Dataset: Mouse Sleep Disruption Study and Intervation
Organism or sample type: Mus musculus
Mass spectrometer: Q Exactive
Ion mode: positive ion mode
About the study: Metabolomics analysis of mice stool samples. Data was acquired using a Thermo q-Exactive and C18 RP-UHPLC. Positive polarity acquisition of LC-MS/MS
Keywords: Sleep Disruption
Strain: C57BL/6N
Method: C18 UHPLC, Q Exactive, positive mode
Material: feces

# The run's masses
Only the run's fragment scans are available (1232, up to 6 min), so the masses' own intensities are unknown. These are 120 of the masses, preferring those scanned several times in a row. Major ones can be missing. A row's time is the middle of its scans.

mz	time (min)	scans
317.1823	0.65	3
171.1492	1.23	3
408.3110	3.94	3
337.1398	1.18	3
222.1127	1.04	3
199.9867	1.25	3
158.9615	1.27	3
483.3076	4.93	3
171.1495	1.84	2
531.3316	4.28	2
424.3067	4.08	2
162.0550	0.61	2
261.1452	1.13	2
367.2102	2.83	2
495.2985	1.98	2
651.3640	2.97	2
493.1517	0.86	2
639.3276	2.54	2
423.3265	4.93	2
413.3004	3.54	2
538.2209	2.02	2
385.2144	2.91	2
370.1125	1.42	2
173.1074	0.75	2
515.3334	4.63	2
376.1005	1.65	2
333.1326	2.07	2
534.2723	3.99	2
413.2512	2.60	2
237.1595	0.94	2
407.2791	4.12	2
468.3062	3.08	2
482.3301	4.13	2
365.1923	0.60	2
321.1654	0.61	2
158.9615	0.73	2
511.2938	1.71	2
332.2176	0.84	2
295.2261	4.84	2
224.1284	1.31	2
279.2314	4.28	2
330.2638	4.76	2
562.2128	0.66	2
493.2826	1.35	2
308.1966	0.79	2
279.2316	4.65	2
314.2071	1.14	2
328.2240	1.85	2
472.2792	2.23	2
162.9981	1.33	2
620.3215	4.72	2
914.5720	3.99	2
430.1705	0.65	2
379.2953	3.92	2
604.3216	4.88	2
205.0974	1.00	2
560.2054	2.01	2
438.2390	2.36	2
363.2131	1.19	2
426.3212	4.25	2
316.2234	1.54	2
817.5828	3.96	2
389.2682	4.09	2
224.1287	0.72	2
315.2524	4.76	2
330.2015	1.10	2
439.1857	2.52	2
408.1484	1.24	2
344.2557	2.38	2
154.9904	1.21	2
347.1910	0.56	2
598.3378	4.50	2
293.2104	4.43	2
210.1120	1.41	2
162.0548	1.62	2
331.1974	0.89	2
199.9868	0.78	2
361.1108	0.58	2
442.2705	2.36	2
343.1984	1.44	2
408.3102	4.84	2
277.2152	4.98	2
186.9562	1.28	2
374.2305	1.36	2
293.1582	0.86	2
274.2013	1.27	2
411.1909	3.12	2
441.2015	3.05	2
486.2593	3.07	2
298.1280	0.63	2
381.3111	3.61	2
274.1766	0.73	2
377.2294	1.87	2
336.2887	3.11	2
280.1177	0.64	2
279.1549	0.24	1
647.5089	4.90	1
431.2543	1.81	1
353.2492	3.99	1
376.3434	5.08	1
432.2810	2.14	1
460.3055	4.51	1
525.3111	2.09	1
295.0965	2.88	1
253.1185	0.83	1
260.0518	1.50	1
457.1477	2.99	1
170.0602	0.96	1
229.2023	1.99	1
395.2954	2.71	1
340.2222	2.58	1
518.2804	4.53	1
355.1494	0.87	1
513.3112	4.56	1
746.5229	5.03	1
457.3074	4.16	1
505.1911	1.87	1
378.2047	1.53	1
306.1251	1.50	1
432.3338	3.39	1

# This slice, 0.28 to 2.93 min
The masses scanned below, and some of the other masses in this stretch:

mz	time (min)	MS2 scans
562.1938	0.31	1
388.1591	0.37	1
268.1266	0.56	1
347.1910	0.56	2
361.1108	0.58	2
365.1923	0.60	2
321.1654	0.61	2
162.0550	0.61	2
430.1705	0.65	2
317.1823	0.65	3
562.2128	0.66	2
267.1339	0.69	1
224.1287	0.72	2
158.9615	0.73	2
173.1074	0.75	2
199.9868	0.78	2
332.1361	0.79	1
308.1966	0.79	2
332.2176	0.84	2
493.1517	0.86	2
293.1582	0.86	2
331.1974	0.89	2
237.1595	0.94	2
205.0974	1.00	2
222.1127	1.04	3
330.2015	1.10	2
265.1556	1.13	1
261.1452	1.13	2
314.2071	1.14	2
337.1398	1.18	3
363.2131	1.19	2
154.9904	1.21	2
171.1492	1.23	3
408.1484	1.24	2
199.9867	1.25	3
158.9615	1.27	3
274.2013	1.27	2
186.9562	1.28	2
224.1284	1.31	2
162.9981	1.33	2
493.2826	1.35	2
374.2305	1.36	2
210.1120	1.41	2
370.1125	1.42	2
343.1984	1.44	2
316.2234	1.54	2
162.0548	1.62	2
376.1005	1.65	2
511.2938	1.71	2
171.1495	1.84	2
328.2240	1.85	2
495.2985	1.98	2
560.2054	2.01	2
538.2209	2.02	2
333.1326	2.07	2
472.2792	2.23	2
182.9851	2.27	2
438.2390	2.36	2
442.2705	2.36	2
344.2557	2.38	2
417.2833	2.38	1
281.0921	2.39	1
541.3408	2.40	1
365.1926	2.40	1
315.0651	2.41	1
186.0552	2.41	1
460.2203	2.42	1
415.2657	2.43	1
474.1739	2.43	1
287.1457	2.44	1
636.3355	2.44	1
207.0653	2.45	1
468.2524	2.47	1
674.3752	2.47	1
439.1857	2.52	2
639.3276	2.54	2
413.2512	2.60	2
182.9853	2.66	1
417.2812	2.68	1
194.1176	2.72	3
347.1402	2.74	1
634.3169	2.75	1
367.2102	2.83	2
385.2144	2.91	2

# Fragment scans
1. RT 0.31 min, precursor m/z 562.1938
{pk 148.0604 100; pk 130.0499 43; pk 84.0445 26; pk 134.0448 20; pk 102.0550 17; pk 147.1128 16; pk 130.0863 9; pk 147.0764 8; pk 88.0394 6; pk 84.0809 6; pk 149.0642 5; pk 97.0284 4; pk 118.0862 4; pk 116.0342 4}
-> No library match. Formula: undetermined. By mass alone: 130.0499 C5H8NO3+, 102.0550 C4H8NO2+, 88.0394 C3H6NO2+, 84.0809 C5H10N+, 84.0445 C4H6NO+. Possible markers: 84.0445 (glutamate or glutamine fragment).

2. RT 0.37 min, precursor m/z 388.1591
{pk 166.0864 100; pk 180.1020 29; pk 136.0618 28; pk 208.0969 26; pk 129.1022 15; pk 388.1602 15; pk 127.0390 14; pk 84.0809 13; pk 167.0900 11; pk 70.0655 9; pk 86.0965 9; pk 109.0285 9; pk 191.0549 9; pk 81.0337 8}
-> Composition C17H26NO9+; not identified further.
Peak assignments: 388.1602: C17H26NO9+ precursor; 208.0969: C11H14NO3+ (loss of C6H12O6); 191.0549: C7H11O6+ (loss of C10H15NO3); 180.1020: C10H14NO2+; 166.0864: C9H12NO2+; 127.0390: C6H7O3+; 109.0285: C6H5O2+; 86.0965: C5H12N+; 84.0809: C5H10N+; 81.0337: C5H5O+; 70.0655: C4H8N+

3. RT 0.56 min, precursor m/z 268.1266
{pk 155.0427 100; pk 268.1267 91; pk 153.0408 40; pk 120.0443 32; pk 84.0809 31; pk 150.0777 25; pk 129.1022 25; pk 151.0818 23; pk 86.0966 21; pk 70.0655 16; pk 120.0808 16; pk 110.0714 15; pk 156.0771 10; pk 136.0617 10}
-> Likely formula C10H19N3O4 ([M+Na]+, ion C10H19N3NaO4+). This ion alone may not settle the call.
Peak assignments: 268.1267: C10H19N3NaO4+ precursor; 156.0771: C6H10N3O2+ (loss of C4H9NaO2); 155.0427: C4H8N2NaO3+ (loss of C6H11NO); 150.0777: C8H10N2O+•; 129.1022: C6H13N2O+ (loss of C4H6NNaO3); 120.0808: C8H10N+; 120.0443: C7H6NO+; 110.0714: C5H8N3+ (loss of C5H11NaO4); 86.0966: C5H12N+ (loss of C5H7N2NaO4); 84.0809: C5H10N+ (loss of C5H9N2NaO4); 70.0655: C4H8N+ (loss of C6H11N2NaO4)

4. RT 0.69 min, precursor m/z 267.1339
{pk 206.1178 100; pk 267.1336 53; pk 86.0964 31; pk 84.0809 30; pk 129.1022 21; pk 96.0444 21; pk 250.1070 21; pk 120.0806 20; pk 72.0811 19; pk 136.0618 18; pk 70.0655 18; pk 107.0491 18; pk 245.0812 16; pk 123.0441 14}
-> Composition C13H19N2O4+; not identified further.
Peak assignments: 267.1336: C13H19N2O4+ precursor; 250.1070: C13H16NO4+ (loss of NH3); 206.1178: C12H16NO2+ (loss of CH3NO2); 129.1022: C6H13N2O+ (loss of C7H6O3); 123.0441: C7H7O2+ (loss of C6H12N2O2); 120.0806: C8H10N+ (loss of C5H9NO4); 107.0491: C7H7O+ (loss of C6H12N2O3); 96.0444: C5H6NO+ (loss of C8H13NO3); 86.0964: C5H12N+ (loss of C8H7NO4); 84.0809: C5H10N+ (loss of C8H9NO4); 72.0811: C4H10N+ (loss of C9H9NO4); 70.0655: C4H8N+ (loss of C9H11NO4)

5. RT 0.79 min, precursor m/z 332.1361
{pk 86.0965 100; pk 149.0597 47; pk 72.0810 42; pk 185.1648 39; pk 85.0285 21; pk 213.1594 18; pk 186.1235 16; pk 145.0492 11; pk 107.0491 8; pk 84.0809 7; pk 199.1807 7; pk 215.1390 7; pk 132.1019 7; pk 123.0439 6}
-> Composition C14H22NO8+; not identified further.
Peak assignments: 149.0597: C9H9O2+ (loss of C5H13NO6); 145.0492: C6H9O4+ (loss of C8H13NO4); 123.0439: C7H7O2+; 107.0491: C7H7O+; 85.0285: C4H5O2+

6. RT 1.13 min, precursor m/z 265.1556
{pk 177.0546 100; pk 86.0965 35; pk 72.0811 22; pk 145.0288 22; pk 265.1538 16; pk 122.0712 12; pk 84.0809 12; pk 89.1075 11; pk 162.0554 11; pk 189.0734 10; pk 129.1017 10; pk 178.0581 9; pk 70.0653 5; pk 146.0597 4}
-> [M+H]+ of C14H20N2O3: Feruloylputrescine, COc1cc(C=CC(=O)NCCCCN)ccc1O, or an isomer much like it.
Peak assignments: 265.1538: C14H21N2O3+ precursor; 177.0546: C10H9O3+ (loss of C4H12N2); 162.0554: C9H8NO2+ (loss of C5H13NO); 146.0597: C9H8NO+ (loss of C5H13NO2); 145.0288: C9H5O2+; 129.1017: C6H13N2O+ (loss of C8H8O2); 89.1075: C4H13N2+ (loss of C10H8O3); 86.0965: C5H12N+ (loss of C9H9NO3); 84.0809: C5H10N+ (loss of C9H11NO3); 72.0811: C4H10N+ (loss of C10H11NO3); 70.0653: C4H8N+ (loss of C10H13NO3)
Possible structures for C14H20N2O3 [M+H]+ (probability): Feruloylputrescine, COc1cc(C=CC(=O)NCCCCN)ccc1O (0.46); not listed (0.54)

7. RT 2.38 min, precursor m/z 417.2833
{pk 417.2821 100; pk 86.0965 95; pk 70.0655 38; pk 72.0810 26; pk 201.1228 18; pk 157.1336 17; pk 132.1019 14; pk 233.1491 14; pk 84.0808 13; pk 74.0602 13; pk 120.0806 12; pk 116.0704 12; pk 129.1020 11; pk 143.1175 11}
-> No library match. Formula: undetermined. By mass alone: 120.0806 C8H10N+, 116.0704 C5H10NO2+, 86.0965 C5H12N+, 84.0808 C5H10N+, 74.0602 C3H8NO+, 72.0810 C4H10N+, 70.0655 C4H8N+. Possible markers: 86.0965 (leucine or isoleucine immonium), 70.0655 (proline immonium).

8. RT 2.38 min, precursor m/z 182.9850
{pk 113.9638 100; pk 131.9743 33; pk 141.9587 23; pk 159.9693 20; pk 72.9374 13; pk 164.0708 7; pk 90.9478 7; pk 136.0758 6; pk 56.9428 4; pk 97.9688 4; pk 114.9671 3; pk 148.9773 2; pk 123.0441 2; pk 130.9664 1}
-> Likely inorganic or metal-containing ion.

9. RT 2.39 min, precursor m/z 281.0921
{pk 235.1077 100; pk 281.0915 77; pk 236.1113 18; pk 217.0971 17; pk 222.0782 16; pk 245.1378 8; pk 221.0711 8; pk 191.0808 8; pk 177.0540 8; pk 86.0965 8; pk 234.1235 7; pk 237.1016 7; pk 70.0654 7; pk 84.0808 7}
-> Best ion formula, uncertain: C16H13N2O3+. A better scan would help confirm this.

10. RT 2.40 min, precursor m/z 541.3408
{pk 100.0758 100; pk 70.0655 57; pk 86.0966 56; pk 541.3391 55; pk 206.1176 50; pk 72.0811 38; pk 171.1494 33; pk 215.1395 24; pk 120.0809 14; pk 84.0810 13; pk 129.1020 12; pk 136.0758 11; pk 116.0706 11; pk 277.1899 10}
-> Likely formula C30H44N4O5 ([M+H]+, ion C30H45N4O5+). A better scan would help confirm this.
Peak assignments: 541.3391: C30H45N4O5+ precursor; 277.1899: C16H25N2O2+; 215.1395: C10H19N2O3+; 206.1176: C12H16NO2+; 171.1494: C9H19N2O+; 136.0758: C8H10NO+; 129.1020: C6H13N2O+; 120.0809: C8H10N+; 116.0706: C5H10NO2+; 100.0758: C5H10NO+; 86.0966: C5H12N+; 84.0810: C5H10N+; 72.0811: C4H10N+; 70.0655: C4H8N+

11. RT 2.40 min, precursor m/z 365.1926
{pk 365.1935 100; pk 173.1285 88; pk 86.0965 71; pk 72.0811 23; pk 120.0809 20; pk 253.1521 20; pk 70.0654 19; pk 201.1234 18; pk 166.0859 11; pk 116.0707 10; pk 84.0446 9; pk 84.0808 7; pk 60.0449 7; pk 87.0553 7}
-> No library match. Candidate ion formulas, none certain: C15H29N2O8+, score 0.11. By mass alone: 120.0809 C8H10N+, 116.0707 C5H10NO2+, 87.0553 C3H7N2O+, 86.0965 C5H12N+, 84.0808 C5H10N+, 84.0446 C4H6NO+, 72.0811 C4H10N+, 70.0654 C4H8N+, 60.0449 C2H6NO+. Possible markers: 120.0809 (phenylalanine immonium), 86.0965 (leucine or isoleucine immonium), 70.0654 (proline immonium).

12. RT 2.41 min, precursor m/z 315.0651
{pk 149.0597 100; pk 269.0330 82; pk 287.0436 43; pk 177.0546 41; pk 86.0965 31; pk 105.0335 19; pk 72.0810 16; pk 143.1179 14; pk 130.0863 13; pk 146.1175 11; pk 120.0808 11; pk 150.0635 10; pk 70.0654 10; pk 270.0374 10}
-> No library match. Formula: undetermined. By mass alone: 120.0808 C8H10N+, 86.0965 C5H12N+, 72.0810 C4H10N+, 70.0654 C4H8N+. Possible markers: 86.0965 (leucine or isoleucine immonium).

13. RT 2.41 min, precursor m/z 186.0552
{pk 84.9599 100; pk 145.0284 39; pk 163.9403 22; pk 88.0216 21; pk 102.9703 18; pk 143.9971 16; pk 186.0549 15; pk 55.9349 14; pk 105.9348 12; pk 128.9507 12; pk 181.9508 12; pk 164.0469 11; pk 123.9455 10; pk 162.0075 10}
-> Probably not a sample metabolite as such: calcium adduct ion, CaC5H12N3O2+.

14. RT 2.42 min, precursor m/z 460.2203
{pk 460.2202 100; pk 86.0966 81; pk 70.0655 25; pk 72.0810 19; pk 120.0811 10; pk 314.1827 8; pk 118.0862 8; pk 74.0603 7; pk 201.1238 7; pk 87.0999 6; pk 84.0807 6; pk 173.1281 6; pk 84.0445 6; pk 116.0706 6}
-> Likely formula C25H31N3O4 ([M+Na]+, ion C25H31N3NaO4+). This ion alone may not settle the call.
Peak assignments: 460.2202: C25H31N3NaO4+ precursor; 314.1827: C16H25N3NaO2+ (loss of C9H6O2); 173.1281: C8H17N2O2+; 120.0811: C8H10N+; 118.0862: C5H12NO2+; 116.0706: C5H10NO2+; 86.0966: C5H12N+; 84.0807: C5H10N+; 84.0445: C4H6NO+; 74.0603: C3H8NO+; 72.0810: C4H10N+; 70.0655: C4H8N+

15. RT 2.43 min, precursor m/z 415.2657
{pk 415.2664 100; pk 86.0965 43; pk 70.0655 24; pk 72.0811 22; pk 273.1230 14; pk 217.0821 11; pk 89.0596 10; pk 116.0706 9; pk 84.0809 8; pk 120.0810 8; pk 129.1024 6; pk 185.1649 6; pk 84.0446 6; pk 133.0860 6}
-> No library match. Formula: undetermined. By mass alone: 120.0810 C8H10N+, 116.0706 C5H10NO2+, 89.0596 C4H9O2+, 86.0965 C5H12N+, 84.0809 C5H10N+, 84.0446 C4H6NO+, 72.0811 C4H10N+, 70.0655 C4H8N+. Possible markers: 120.0810 (phenylalanine immonium), 89.0596 (polyethylene glycol unit), 86.0965 (leucine or isoleucine immonium).

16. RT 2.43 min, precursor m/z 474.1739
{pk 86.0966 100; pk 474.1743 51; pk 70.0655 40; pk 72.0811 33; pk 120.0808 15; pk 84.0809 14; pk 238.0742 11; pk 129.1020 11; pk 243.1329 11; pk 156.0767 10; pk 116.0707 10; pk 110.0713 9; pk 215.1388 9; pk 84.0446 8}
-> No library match. Formula: undetermined. By mass alone: 120.0808 C8H10N+, 116.0707 C5H10NO2+, 86.0966 C5H12N+, 84.0809 C5H10N+, 84.0446 C4H6NO+, 72.0811 C4H10N+, 70.0655 C4H8N+. Possible markers: 120.0808 (phenylalanine immonium), 86.0966 (leucine or isoleucine immonium), 70.0655 (proline immonium).

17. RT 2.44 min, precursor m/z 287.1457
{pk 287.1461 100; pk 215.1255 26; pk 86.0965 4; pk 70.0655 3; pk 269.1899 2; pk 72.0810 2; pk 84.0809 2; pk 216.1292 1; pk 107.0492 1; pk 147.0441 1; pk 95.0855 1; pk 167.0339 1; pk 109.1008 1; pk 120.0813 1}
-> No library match. Formula: undetermined. By mass alone: 86.0965 C5H12N+, 84.0809 C5H10N+, 72.0810 C4H10N+, 70.0655 C4H8N+. Possible markers: 86.0965 (leucine or isoleucine immonium).

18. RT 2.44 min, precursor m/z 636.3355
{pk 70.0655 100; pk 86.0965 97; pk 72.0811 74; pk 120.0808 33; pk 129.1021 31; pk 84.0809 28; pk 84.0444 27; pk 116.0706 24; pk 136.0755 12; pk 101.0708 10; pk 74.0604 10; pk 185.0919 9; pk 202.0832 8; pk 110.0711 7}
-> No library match. Formula: undetermined. By mass alone: 120.0808 C8H10N+, 116.0706 C5H10NO2+, 101.0708 C4H9N2O+, 86.0965 C5H12N+, 84.0809 C5H10N+, 84.0444 C4H6NO+, 74.0604 C3H8NO+, 72.0811 C4H10N+, 70.0655 C4H8N+. Possible markers: 120.0808 (phenylalanine immonium), 86.0965 (leucine or isoleucine immonium), 84.0809 (lysine or pipecolate immonium).

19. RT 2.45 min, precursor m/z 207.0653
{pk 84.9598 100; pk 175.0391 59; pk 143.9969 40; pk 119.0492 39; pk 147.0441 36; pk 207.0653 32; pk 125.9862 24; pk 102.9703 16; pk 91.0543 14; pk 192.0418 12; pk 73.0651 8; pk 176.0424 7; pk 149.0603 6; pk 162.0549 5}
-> [M+H-H2O]+ of C11H12O5; best candidate, uncertain: Sinapic acid, COc1cc(C=CC(=O)O)cc(OC)c1O.

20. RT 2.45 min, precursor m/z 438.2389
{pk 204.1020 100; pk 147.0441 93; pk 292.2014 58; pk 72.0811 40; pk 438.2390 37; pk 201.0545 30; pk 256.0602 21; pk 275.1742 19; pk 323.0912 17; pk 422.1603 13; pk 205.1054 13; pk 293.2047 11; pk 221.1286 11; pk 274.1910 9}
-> Elutes with scan 14, and together they fit one molecule, C25H31N3O4, as [M+Na]+ there and [M+H]+ here. Formula C25H31N3O4, ion [M+H]+. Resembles Dicoumaroyl Spermidine (O=C(C=Cc1ccc(O)cc1)NCCCCNCCCNC(=O)C=Cc1ccc(O)cc1) but not peak for peak; possibly an isomer.
Peak assignments: 438.2390: C25H32N3O4+ precursor; 292.2014: C16H26N3O2+ (loss of C9H6O2); 275.1742: C16H23N2O2+ (loss of C9H9NO2); 274.1910: C16H24N3O+ (loss of C9H8O3); 221.1286: C12H17N2O2+; 204.1020: C12H14NO2+; 147.0441: C9H7O2+; 72.0811: C4H10N+

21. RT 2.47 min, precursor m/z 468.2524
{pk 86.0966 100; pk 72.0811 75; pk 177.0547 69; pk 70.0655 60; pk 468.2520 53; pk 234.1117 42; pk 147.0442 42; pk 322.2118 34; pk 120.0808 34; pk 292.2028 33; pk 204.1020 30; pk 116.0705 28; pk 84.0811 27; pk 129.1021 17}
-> [M+H]+ of C26H33N3O5; a weak lead is COc1cc(C=CC(=O)N(CCCCN)CCCNC(=O)C=Cc2ccc(O)cc2)ccc1O or something close to it.
Peak assignments: 468.2520: C26H34N3O5+ precursor; 322.2118: C17H28N3O3+ (loss of C9H6O2); 292.2028: C16H26N3O2+ (loss of C10H8O3); 234.1117: C13H16NO3+; 204.1020: C12H14NO2+; 177.0547: C10H9O3+; 147.0442: C9H7O2+; 129.1021: C6H13N2O+; 120.0808: C8H10N+; 116.0705: C5H10NO2+; 86.0966: C5H12N+; 84.0811: C5H10N+; 72.0811: C4H10N+; 70.0655: C4H8N+
Possible structures for C26H33N3O5 [M+H]+ (probability): COc1cc(C=CC(=O)N(CCCCN)CCCNC(=O)C=Cc2ccc(O)cc2)ccc1O (0.08); COc1cc(C=CC(=O)NCCCCNCCCNC(=O)C=Cc2ccc(O)cc2)ccc1O (0.07); COc1cc(C=CC(=O)NCCCN(CCCCN)C(=O)C=Cc2ccc(O)cc2)ccc1O (0.06); COc1cc(C=CC(=O)NCCCNCCCCNC(=O)C=Cc2ccc(O)cc2)ccc1O (0.06); not listed (0.73)

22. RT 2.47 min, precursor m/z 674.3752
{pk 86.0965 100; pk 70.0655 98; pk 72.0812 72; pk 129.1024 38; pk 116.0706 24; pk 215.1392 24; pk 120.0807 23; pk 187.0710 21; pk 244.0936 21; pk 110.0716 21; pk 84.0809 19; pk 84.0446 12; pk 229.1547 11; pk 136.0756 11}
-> Best ion formula, uncertain: C29H52N7O11+. A better scan would help confirm this.
Peak assignments: 229.1547: C11H21N2O3+; 215.1392: C10H19N2O3+; 187.0710: C7H11N2O4+; 136.0756: C8H10NO+; 129.1024: C6H13N2O+; 120.0807: C8H10N+; 116.0706: C5H10NO2+; 110.0716: C5H8N3+; 86.0965: C5H12N+; 84.0809: C5H10N+; 84.0446: C4H6NO+; 72.0812: C4H10N+; 70.0655: C4H8N+

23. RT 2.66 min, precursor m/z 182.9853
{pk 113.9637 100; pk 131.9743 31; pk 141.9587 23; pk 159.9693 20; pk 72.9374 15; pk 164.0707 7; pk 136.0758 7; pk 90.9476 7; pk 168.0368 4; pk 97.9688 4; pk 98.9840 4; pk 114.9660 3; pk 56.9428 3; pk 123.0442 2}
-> Likely inorganic or metal-containing ion.

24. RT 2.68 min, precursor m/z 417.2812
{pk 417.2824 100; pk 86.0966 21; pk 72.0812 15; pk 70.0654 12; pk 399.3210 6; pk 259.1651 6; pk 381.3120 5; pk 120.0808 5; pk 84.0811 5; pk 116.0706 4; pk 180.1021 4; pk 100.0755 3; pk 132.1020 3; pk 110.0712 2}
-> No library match. Formula: undetermined. By mass alone: 120.0808 C8H10N+, 116.0706 C5H10NO2+, 86.0966 C5H12N+, 84.0811 C5H10N+, 72.0812 C4H10N+, 70.0654 C4H8N+. Possible markers: 120.0808 (phenylalanine immonium), 86.0966 (leucine or isoleucine immonium), 84.0811 (lysine or pipecolate immonium).

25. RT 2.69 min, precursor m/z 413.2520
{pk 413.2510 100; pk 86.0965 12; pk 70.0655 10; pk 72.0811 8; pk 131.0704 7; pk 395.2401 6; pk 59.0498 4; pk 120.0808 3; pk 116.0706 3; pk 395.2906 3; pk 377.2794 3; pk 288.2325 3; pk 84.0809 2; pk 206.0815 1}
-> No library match. Formula: undetermined. Losses from the precursor: H2O to 395.2401. By mass alone: 120.0808 C8H10N+, 116.0706 C5H10NO2+, 86.0965 C5H12N+, 84.0809 C5H10N+, 72.0811 C4H10N+, 70.0655 C4H8N+, 59.0498 C3H7O+. Possible markers: 120.0808 (phenylalanine immonium), 86.0965 (leucine or isoleucine immonium), 84.0809 (lysine or pipecolate immonium).

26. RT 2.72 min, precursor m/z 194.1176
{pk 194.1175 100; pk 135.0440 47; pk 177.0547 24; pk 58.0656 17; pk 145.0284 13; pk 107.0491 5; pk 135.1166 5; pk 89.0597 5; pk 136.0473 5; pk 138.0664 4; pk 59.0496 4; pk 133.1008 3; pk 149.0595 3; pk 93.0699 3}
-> Best ion formula, uncertain: C11H16NO2+.
Peak assignments: 194.1175: C11H16NO2+ precursor; 149.0595: C9H9O2+ (loss of C2H7N); 135.1166: C10H15+ (loss of CHNO2); 135.0440: C8H7O2+ (loss of C3H9N); 133.1008: C10H13+ (loss of CH3NO2); 107.0491: C7H7O+ (loss of C4H9NO); 93.0699: C7H9+ (loss of C4H7NO2); 59.0496: C3H7O+ (loss of C8H9NO); 58.0656: C3H8N+ (loss of C8H8O2)
Possible structures for C11H16NO2 [M]+ (probability): (4-carboxyphenyl)methyl-trimethylazanium, C[N+](C)(C)Cc1ccc(C(=O)O)cc1 (0.16); not listed (0.84)

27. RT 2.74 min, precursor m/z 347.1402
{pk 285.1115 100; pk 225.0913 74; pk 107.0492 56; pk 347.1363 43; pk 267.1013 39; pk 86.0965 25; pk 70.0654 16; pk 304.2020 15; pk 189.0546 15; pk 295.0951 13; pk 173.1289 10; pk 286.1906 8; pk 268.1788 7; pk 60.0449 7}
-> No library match. Formula: undetermined. By mass alone: 86.0965 C5H12N+, 70.0654 C4H8N+, 60.0449 C2H6NO+. Possible markers: 86.0965 (leucine or isoleucine immonium), 70.0654 (proline immonium).

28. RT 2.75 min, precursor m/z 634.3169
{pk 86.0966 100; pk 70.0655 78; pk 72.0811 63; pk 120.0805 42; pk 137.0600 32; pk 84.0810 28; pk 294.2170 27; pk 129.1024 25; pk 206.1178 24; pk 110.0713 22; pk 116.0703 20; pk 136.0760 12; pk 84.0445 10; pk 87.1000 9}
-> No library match. Formula: undetermined. By mass alone: 120.0805 C8H10N+, 116.0703 C5H10NO2+, 86.0966 C5H12N+, 84.0810 C5H10N+, 84.0445 C4H6NO+, 72.0811 C4H10N+, 70.0655 C4H8N+. Possible markers: 120.0805 (phenylalanine immonium), 86.0966 (leucine or isoleucine immonium), 84.0810 (lysine or pipecolate immonium).

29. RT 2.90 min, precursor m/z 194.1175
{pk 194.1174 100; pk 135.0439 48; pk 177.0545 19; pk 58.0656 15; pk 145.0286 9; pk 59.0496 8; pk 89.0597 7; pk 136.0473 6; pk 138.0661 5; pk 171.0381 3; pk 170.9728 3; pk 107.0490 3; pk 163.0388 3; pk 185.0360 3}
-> Best ion formula, uncertain: C11H16NO2+.
Peak assignments: 194.1174: C11H16NO2+ precursor; 135.0439: C8H7O2+ (loss of C3H9N); 107.0490: C7H7O+ (loss of C4H9NO); 59.0496: C3H7O+ (loss of C8H9NO); 58.0656: C3H8N+ (loss of C8H8O2)
Possible structures for C11H16NO2 [M]+ (probability): (4-carboxyphenyl)methyl-trimethylazanium, C[N+](C)(C)Cc1ccc(C(=O)O)cc1 (0.16); not listed (0.84)

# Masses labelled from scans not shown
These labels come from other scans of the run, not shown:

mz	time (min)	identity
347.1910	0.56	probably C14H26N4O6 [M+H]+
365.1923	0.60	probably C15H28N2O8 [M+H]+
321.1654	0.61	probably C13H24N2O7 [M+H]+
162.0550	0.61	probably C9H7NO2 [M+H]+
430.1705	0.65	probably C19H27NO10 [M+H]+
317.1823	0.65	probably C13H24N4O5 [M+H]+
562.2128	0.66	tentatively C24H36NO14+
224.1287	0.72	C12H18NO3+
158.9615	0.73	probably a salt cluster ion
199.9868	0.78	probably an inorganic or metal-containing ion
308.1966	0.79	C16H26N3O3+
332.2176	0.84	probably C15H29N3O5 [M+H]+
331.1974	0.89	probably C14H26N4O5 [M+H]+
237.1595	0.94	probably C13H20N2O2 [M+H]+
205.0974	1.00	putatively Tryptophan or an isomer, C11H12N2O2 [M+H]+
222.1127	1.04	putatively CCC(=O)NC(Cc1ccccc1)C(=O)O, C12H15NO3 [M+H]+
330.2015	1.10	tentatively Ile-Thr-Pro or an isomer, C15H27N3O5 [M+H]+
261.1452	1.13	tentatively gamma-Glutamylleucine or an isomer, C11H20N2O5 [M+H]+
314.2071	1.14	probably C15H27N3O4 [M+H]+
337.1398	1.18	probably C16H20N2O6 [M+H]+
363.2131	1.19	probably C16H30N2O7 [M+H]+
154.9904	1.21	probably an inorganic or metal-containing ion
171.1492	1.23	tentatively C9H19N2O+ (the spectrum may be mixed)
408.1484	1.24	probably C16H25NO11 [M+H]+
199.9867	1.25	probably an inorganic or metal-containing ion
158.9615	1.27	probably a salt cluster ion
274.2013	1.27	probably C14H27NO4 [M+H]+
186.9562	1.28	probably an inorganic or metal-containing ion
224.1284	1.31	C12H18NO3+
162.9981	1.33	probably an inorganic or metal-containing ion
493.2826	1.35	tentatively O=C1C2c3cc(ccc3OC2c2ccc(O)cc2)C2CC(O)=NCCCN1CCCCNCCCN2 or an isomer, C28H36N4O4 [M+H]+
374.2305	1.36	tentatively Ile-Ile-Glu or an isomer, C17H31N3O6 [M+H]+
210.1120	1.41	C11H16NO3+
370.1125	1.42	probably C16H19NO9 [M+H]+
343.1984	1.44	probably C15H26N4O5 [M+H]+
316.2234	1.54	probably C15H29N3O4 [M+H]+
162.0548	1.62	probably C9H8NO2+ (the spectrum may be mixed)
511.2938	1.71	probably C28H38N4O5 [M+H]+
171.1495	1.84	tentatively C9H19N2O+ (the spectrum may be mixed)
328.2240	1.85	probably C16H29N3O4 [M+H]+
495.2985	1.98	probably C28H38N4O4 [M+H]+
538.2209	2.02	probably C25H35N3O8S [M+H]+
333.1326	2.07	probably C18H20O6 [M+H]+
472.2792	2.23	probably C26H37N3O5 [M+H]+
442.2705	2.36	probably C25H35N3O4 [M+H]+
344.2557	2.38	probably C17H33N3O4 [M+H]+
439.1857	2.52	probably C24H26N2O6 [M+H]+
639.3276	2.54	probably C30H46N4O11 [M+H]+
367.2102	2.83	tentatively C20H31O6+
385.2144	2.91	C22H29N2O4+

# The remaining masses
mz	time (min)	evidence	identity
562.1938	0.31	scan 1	unknown
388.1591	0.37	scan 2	C17H26NO9+
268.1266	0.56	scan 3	probably C10H19N3O4 [M+Na]+
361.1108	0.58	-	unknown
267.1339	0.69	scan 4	C13H19N2O4+
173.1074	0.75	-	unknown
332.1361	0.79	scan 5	C14H22NO8+
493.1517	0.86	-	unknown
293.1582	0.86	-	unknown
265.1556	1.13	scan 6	Feruloylputrescine or an isomer, C14H20N2O3 [M+H]+
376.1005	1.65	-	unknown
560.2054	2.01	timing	probably [M+Na]+ of the molecule that gives 538.2209 (C25H35N3O8S)
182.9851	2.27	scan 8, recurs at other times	probably an inorganic or metal-containing ion (perhaps background, or a peak's tail)
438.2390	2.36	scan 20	tentatively Dicoumaroyl Spermidine or an isomer, C25H31N3O4 [M+H]+
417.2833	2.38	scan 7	unknown
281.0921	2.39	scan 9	tentatively C16H13N2O3+
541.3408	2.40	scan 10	probably C30H44N4O5 [M+H]+
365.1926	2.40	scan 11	unknown
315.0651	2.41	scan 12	unknown
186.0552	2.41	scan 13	probably a calcium adduct ion
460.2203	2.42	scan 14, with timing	probably [M+Na]+ of the molecule that gives 438.2390 (tentatively Dicoumaroyl Spermidine or an isomer)
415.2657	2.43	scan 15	unknown
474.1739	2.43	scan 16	unknown
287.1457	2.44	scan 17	unknown
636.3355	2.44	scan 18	unknown
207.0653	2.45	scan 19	tentatively Sinapic acid, C11H12O5 [M+H-H2O]+
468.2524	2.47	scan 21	tentatively COc1cc(C=CC(=O)N(CCCCN)CCCNC(=O)C=Cc2ccc(O)cc2)ccc1O or an isomer, C26H33N3O5 [M+H]+
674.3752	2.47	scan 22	tentatively C29H52N7O11+
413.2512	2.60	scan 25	unknown
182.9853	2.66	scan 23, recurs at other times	probably an inorganic or metal-containing ion (perhaps background, or a peak's tail)
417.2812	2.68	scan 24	unknown
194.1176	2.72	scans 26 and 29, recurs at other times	tentatively C11H16NO2+ (perhaps background, or a peak's tail)
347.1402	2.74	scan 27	unknown
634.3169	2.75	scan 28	unknown

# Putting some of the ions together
- At 2.02 min, 2 masses probably come from one molecule, C25H35N3O8S: 538.2209 [M+H]+ and 560.2054 [M+Na]+.
- At 2.36 min, 2 masses probably come from one molecule, tentatively Dicoumaroyl Spermidine or an isomer (C25H31N3O4): 438.2390 [M+H]+ and 460.2203 [M+Na]+.